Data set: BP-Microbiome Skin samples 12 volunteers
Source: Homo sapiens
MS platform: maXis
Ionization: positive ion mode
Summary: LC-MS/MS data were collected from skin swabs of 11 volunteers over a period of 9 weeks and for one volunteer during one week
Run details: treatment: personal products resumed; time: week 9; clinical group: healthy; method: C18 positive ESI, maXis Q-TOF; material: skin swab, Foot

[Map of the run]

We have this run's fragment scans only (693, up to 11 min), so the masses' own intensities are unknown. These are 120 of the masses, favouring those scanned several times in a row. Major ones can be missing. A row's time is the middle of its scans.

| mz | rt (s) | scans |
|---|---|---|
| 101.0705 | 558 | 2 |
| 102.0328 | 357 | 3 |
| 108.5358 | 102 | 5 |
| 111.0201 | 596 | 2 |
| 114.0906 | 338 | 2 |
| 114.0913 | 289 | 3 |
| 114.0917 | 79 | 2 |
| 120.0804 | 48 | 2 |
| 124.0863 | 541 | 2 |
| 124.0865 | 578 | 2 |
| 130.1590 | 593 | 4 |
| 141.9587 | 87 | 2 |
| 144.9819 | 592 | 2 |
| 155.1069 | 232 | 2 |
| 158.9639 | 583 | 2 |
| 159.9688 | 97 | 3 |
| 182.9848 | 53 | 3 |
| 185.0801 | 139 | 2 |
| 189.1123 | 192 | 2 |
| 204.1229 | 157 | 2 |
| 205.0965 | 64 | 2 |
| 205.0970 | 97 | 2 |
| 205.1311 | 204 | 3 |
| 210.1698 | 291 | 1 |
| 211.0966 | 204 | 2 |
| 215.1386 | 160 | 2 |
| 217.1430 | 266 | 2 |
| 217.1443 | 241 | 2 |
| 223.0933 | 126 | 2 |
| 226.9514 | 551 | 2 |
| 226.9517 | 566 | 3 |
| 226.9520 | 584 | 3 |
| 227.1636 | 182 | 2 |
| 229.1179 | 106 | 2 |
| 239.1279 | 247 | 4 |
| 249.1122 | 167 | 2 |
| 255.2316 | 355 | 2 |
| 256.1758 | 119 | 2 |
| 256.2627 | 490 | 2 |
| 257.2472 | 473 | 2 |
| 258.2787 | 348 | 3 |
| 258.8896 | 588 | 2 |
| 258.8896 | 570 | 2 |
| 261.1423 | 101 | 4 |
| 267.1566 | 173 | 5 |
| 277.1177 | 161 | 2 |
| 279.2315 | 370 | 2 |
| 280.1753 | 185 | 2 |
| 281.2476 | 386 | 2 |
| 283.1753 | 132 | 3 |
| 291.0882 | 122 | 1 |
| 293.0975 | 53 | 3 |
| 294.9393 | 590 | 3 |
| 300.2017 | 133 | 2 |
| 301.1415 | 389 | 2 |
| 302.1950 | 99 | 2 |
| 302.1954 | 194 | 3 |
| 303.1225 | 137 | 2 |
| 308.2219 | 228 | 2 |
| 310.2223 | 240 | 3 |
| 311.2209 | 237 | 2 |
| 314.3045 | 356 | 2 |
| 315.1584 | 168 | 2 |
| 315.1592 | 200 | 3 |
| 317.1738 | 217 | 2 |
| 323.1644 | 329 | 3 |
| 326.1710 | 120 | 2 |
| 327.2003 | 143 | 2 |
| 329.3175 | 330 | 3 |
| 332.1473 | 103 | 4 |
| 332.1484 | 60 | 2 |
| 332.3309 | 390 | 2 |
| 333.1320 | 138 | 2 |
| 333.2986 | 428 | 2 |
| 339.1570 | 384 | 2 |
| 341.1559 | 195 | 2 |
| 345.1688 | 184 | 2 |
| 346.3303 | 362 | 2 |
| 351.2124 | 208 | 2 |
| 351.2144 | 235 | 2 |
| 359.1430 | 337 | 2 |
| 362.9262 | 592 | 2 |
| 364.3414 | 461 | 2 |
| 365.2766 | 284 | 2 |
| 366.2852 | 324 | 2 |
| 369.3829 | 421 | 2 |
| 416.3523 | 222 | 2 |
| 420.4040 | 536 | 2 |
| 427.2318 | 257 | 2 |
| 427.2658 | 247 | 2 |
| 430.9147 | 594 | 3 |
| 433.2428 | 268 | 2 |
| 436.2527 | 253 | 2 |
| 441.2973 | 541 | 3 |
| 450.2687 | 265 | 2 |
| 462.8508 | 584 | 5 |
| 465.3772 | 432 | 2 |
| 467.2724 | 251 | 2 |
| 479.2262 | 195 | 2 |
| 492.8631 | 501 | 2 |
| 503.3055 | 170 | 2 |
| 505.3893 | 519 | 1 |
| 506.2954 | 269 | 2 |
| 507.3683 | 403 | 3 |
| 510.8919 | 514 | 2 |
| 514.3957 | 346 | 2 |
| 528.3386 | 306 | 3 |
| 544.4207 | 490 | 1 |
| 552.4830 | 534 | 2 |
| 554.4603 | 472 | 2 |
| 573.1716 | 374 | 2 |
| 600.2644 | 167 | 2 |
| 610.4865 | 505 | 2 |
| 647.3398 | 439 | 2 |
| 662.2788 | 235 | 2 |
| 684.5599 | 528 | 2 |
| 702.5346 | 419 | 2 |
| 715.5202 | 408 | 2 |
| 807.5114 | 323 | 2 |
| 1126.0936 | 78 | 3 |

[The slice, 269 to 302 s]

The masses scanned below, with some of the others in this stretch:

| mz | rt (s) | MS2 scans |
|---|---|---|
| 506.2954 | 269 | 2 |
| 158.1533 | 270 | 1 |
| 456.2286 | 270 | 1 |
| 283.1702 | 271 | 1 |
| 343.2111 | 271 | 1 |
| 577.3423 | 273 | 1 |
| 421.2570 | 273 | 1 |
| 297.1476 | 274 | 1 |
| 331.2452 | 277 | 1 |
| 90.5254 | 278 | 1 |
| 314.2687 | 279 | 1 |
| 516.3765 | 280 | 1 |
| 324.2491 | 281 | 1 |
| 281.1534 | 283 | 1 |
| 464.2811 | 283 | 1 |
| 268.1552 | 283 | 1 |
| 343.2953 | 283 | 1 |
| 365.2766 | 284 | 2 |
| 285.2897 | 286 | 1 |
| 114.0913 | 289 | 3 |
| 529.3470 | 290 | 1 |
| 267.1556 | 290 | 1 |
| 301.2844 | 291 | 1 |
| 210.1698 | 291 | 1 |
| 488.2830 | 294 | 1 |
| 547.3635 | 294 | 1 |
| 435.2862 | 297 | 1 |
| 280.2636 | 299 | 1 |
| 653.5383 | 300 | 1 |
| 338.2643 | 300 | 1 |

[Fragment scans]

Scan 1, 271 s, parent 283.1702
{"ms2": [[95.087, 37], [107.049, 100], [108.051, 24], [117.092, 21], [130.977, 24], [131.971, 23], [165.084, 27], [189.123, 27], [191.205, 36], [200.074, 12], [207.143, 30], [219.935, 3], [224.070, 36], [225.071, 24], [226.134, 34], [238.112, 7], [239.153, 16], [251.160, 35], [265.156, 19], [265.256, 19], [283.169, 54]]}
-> Tentative composition C19H23O2+. A better scan would help confirm this. Some main peaks are unassigned, so the spectrum may be mixed.

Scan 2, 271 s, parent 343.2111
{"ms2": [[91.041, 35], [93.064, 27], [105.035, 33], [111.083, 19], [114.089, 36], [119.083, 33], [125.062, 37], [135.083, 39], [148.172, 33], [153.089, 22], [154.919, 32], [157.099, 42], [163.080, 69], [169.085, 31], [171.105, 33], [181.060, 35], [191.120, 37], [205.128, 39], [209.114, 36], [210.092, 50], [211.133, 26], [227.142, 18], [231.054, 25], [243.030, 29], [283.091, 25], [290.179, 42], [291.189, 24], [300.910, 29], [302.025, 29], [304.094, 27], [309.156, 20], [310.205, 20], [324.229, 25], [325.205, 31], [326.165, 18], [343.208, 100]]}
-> Tentative composition C13H31N2O8+. The call may need more than this one scan.

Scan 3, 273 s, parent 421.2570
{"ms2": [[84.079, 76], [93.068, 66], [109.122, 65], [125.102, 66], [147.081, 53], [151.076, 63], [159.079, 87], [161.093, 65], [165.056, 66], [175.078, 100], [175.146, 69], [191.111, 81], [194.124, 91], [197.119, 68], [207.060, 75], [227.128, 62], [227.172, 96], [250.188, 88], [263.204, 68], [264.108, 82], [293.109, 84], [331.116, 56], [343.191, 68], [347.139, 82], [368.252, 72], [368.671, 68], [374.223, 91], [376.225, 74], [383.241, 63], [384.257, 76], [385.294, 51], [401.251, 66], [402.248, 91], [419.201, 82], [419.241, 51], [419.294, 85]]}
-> Mass differences fit HF to 401.251. Fragments with one fitting formula: 84.079 C5H10N+.

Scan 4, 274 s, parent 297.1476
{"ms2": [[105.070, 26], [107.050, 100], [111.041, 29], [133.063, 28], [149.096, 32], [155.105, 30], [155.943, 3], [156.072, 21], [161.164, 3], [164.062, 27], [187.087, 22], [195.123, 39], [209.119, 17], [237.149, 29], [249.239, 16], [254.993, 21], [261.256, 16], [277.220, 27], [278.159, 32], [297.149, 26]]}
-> Tentative composition C19H21O3+. A better scan would help confirm this.

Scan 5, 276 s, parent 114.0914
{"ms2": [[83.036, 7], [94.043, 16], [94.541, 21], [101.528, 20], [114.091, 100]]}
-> Tentative composition C6H12NO+.

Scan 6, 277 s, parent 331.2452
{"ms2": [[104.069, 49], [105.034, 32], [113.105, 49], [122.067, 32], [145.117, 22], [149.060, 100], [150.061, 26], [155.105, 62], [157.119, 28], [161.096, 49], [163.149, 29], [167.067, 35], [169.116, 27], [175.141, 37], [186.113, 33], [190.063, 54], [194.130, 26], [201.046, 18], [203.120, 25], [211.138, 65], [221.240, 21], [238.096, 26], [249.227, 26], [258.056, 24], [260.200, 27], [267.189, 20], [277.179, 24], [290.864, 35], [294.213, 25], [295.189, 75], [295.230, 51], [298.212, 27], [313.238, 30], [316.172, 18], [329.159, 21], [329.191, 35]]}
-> Fragments with one fitting formula: 163.149 C12H19+, 104.069 C4H10NO2+.

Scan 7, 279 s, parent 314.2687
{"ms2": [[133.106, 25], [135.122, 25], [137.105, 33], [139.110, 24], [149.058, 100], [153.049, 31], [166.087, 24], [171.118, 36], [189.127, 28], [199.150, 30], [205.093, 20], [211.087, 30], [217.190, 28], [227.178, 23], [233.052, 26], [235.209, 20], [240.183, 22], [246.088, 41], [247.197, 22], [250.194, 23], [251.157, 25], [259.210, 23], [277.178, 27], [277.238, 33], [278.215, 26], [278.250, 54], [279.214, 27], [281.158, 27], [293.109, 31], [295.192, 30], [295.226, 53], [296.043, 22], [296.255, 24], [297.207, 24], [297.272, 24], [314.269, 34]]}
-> Tentative composition C18H36NO3+. Some main peaks are unassigned, so the spectrum may be mixed.

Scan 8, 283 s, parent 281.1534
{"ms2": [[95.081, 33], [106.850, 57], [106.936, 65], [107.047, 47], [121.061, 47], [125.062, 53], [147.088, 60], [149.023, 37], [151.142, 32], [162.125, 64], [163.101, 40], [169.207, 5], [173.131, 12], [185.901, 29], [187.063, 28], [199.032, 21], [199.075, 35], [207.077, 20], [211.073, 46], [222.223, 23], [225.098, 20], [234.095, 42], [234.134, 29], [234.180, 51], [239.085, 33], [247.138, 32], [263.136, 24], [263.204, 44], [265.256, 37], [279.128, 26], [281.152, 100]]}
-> Tentative composition C19H21O2+. A better scan would help confirm this. Some main peaks are unassigned, so the spectrum may be mixed.

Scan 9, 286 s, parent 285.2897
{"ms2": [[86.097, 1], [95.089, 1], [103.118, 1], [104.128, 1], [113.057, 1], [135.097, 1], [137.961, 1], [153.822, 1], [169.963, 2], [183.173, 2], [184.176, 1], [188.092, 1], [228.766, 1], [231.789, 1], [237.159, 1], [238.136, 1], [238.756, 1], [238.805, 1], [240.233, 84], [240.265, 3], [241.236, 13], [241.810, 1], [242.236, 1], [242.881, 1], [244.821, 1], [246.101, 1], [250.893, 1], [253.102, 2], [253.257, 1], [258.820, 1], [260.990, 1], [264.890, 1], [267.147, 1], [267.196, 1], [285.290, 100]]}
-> Likely formula C17H36N2O ([M+H]+, ion C17H37N2O+). A better scan would help confirm this.
Ranked candidates for C17H36N2O [M+H]+:
N-[2-(dimethylamino)ethyl]tridecanamide, CCCCCCCCCCCCC(=O)NCCN(C)C 11%
N-[3-(Dimethylamino)propyl]dodecanamide, CCCCCCCCCCCC(=O)NCCCN(C)C 7%
N-[3-(ethylamino)propyl]dodecanamide, CCCCCCCCCCCC(=O)NCCCNCC 6%
N-[2-(ethylamino)ethyl]tridecanamide, CCCCCCCCCCCCC(=O)NCCNCC 3%
something else 73%
Peak formulas, by exact mass:
m/z 285.290 C17H37N2O+ precursor
m/z 240.233 C15H30NO+

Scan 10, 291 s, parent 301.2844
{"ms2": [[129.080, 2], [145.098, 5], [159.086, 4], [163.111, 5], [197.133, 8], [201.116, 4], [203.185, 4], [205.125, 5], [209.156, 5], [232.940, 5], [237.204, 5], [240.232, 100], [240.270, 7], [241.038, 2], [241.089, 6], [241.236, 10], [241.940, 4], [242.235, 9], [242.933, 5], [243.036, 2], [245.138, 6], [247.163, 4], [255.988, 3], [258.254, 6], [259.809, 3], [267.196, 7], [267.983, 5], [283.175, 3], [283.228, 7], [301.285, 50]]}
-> Likely formula C17H36N2O2 ([M+H]+, ion C17H37N2O2+). A better scan would help confirm this.
Ranked candidates:
lauramidopropyl dimethylamine oxide, CCCCCCCCCCCC(=O)NCCC[N+](C)(C)[O-] as [M+H]+ 23%
N-[3-(2-aminoethoxy)propyl]dodecanamide, CCCCCCCCCCCC(=O)NCCCOCCN as [M+H]+ 6%
3-(dodecanoylamino)propyl-hydroxy-dimethylazanium, CCCCCCCCCCCC(=O)NCCC[N+](C)(C)O as [M]+ 5%
N-[3-(1-hydroxyethylamino)propyl]dodecanamide, CCCCCCCCCCCC(=O)NCCCNC(C)O as [M+H]+ 4%
N-[3-(2-hydroxyethylamino)propyl]dodecanamide, CCCCCCCCCCCC(=O)NCCCNCCO as [M+H]+ 4%
something else 58%
Peak formulas, by exact mass:
m/z 301.285 C17H37N2O2+ precursor
m/z 240.270 C16H34N+
m/z 240.232 C15H30NO+
m/z 163.111 C11H15O+
m/z 145.098 C6H13N2O2+

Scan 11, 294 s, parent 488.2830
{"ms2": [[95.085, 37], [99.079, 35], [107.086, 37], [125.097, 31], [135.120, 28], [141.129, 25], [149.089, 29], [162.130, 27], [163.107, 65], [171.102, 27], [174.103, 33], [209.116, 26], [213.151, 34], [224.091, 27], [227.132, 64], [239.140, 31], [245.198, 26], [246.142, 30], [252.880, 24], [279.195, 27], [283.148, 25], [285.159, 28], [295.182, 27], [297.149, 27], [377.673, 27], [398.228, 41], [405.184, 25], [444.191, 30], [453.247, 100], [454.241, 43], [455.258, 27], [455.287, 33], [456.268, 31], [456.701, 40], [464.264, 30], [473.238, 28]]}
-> Mass differences fit H2O + NH3 to 453.247. Fragments with one fitting formula: 125.097 C8H13O+, 107.086 C8H11+.

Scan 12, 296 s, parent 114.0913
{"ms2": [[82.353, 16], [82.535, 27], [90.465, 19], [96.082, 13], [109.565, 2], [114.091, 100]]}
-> Composition C6H12NO+; not identified further. A better scan would help confirm this.

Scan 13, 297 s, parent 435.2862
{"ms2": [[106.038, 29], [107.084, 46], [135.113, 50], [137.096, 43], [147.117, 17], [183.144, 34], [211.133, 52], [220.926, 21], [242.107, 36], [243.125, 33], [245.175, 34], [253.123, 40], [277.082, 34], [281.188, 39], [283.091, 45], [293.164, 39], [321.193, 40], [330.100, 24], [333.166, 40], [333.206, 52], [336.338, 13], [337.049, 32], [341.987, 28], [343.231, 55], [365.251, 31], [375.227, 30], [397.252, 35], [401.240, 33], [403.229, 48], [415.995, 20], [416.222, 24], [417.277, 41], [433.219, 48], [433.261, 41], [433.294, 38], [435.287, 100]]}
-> Mass differences fit H2O to 417.277. Fragments with one fitting formula: 147.117 C11H15+.

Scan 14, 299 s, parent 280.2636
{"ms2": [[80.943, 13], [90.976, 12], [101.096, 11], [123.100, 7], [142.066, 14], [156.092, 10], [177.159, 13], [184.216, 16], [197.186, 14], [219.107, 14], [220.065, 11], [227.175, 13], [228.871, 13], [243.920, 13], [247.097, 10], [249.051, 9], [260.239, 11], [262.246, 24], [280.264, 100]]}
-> Tentative composition C18H34NO+. A better scan would help confirm this. Some main peaks are unassigned, so the spectrum may be mixed.

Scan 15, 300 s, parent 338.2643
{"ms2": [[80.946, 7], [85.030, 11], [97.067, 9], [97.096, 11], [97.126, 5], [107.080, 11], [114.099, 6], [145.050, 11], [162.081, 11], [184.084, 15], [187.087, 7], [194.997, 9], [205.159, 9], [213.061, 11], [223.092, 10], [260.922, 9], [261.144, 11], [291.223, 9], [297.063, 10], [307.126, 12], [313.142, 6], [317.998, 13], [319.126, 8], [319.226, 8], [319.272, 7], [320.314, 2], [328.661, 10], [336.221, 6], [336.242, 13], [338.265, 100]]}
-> Tentative composition C18H37NNaO3+. Another ion of the same compound would help confirm this.

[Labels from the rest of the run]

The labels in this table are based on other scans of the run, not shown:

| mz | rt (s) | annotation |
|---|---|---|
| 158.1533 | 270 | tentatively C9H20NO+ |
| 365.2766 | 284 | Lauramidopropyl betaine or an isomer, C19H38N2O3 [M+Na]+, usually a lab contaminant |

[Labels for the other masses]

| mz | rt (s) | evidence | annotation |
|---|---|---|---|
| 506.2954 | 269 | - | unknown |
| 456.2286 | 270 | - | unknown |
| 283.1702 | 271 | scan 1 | tentatively C19H23O2+ (the spectrum may be mixed) |
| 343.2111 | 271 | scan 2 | tentatively C13H31N2O8+ |
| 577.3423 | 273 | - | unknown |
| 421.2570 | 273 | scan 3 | unknown |
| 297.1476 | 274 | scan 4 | tentatively C19H21O3+ |
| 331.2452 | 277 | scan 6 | unknown |
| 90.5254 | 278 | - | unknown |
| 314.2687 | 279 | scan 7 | tentatively C18H36NO3+ (the spectrum may be mixed) |
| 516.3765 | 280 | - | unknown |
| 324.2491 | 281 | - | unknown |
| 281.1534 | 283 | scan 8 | tentatively C19H21O2+ (the spectrum may be mixed) |
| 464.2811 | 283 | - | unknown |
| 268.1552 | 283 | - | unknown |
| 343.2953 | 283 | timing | probably [M+H]+ of the molecule that gives 365.2766 (Lauramidopropyl betaine or an isomer), usually a lab contaminant |
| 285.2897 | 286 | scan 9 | probably C17H36N2O [M+H]+ |
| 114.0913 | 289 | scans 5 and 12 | tentatively C6H12NO+ |
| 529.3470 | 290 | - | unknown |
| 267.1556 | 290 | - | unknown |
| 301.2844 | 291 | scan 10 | probably C17H36N2O2 [M+H]+ |
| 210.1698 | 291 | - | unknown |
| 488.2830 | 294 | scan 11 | unknown |
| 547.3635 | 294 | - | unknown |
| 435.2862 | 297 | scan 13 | unknown |
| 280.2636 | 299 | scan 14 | tentatively C18H34NO+ (the spectrum may be mixed) |
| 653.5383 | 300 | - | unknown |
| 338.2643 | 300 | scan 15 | tentatively C18H37NNaO3+ |

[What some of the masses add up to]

- At 284 s, 2 masses probably come from one molecule, Lauramidopropyl betaine or an isomer (C19H38N2O3), usually a lab contaminant: 365.2766 [M+Na]+ and 343.2953 [M+H]+.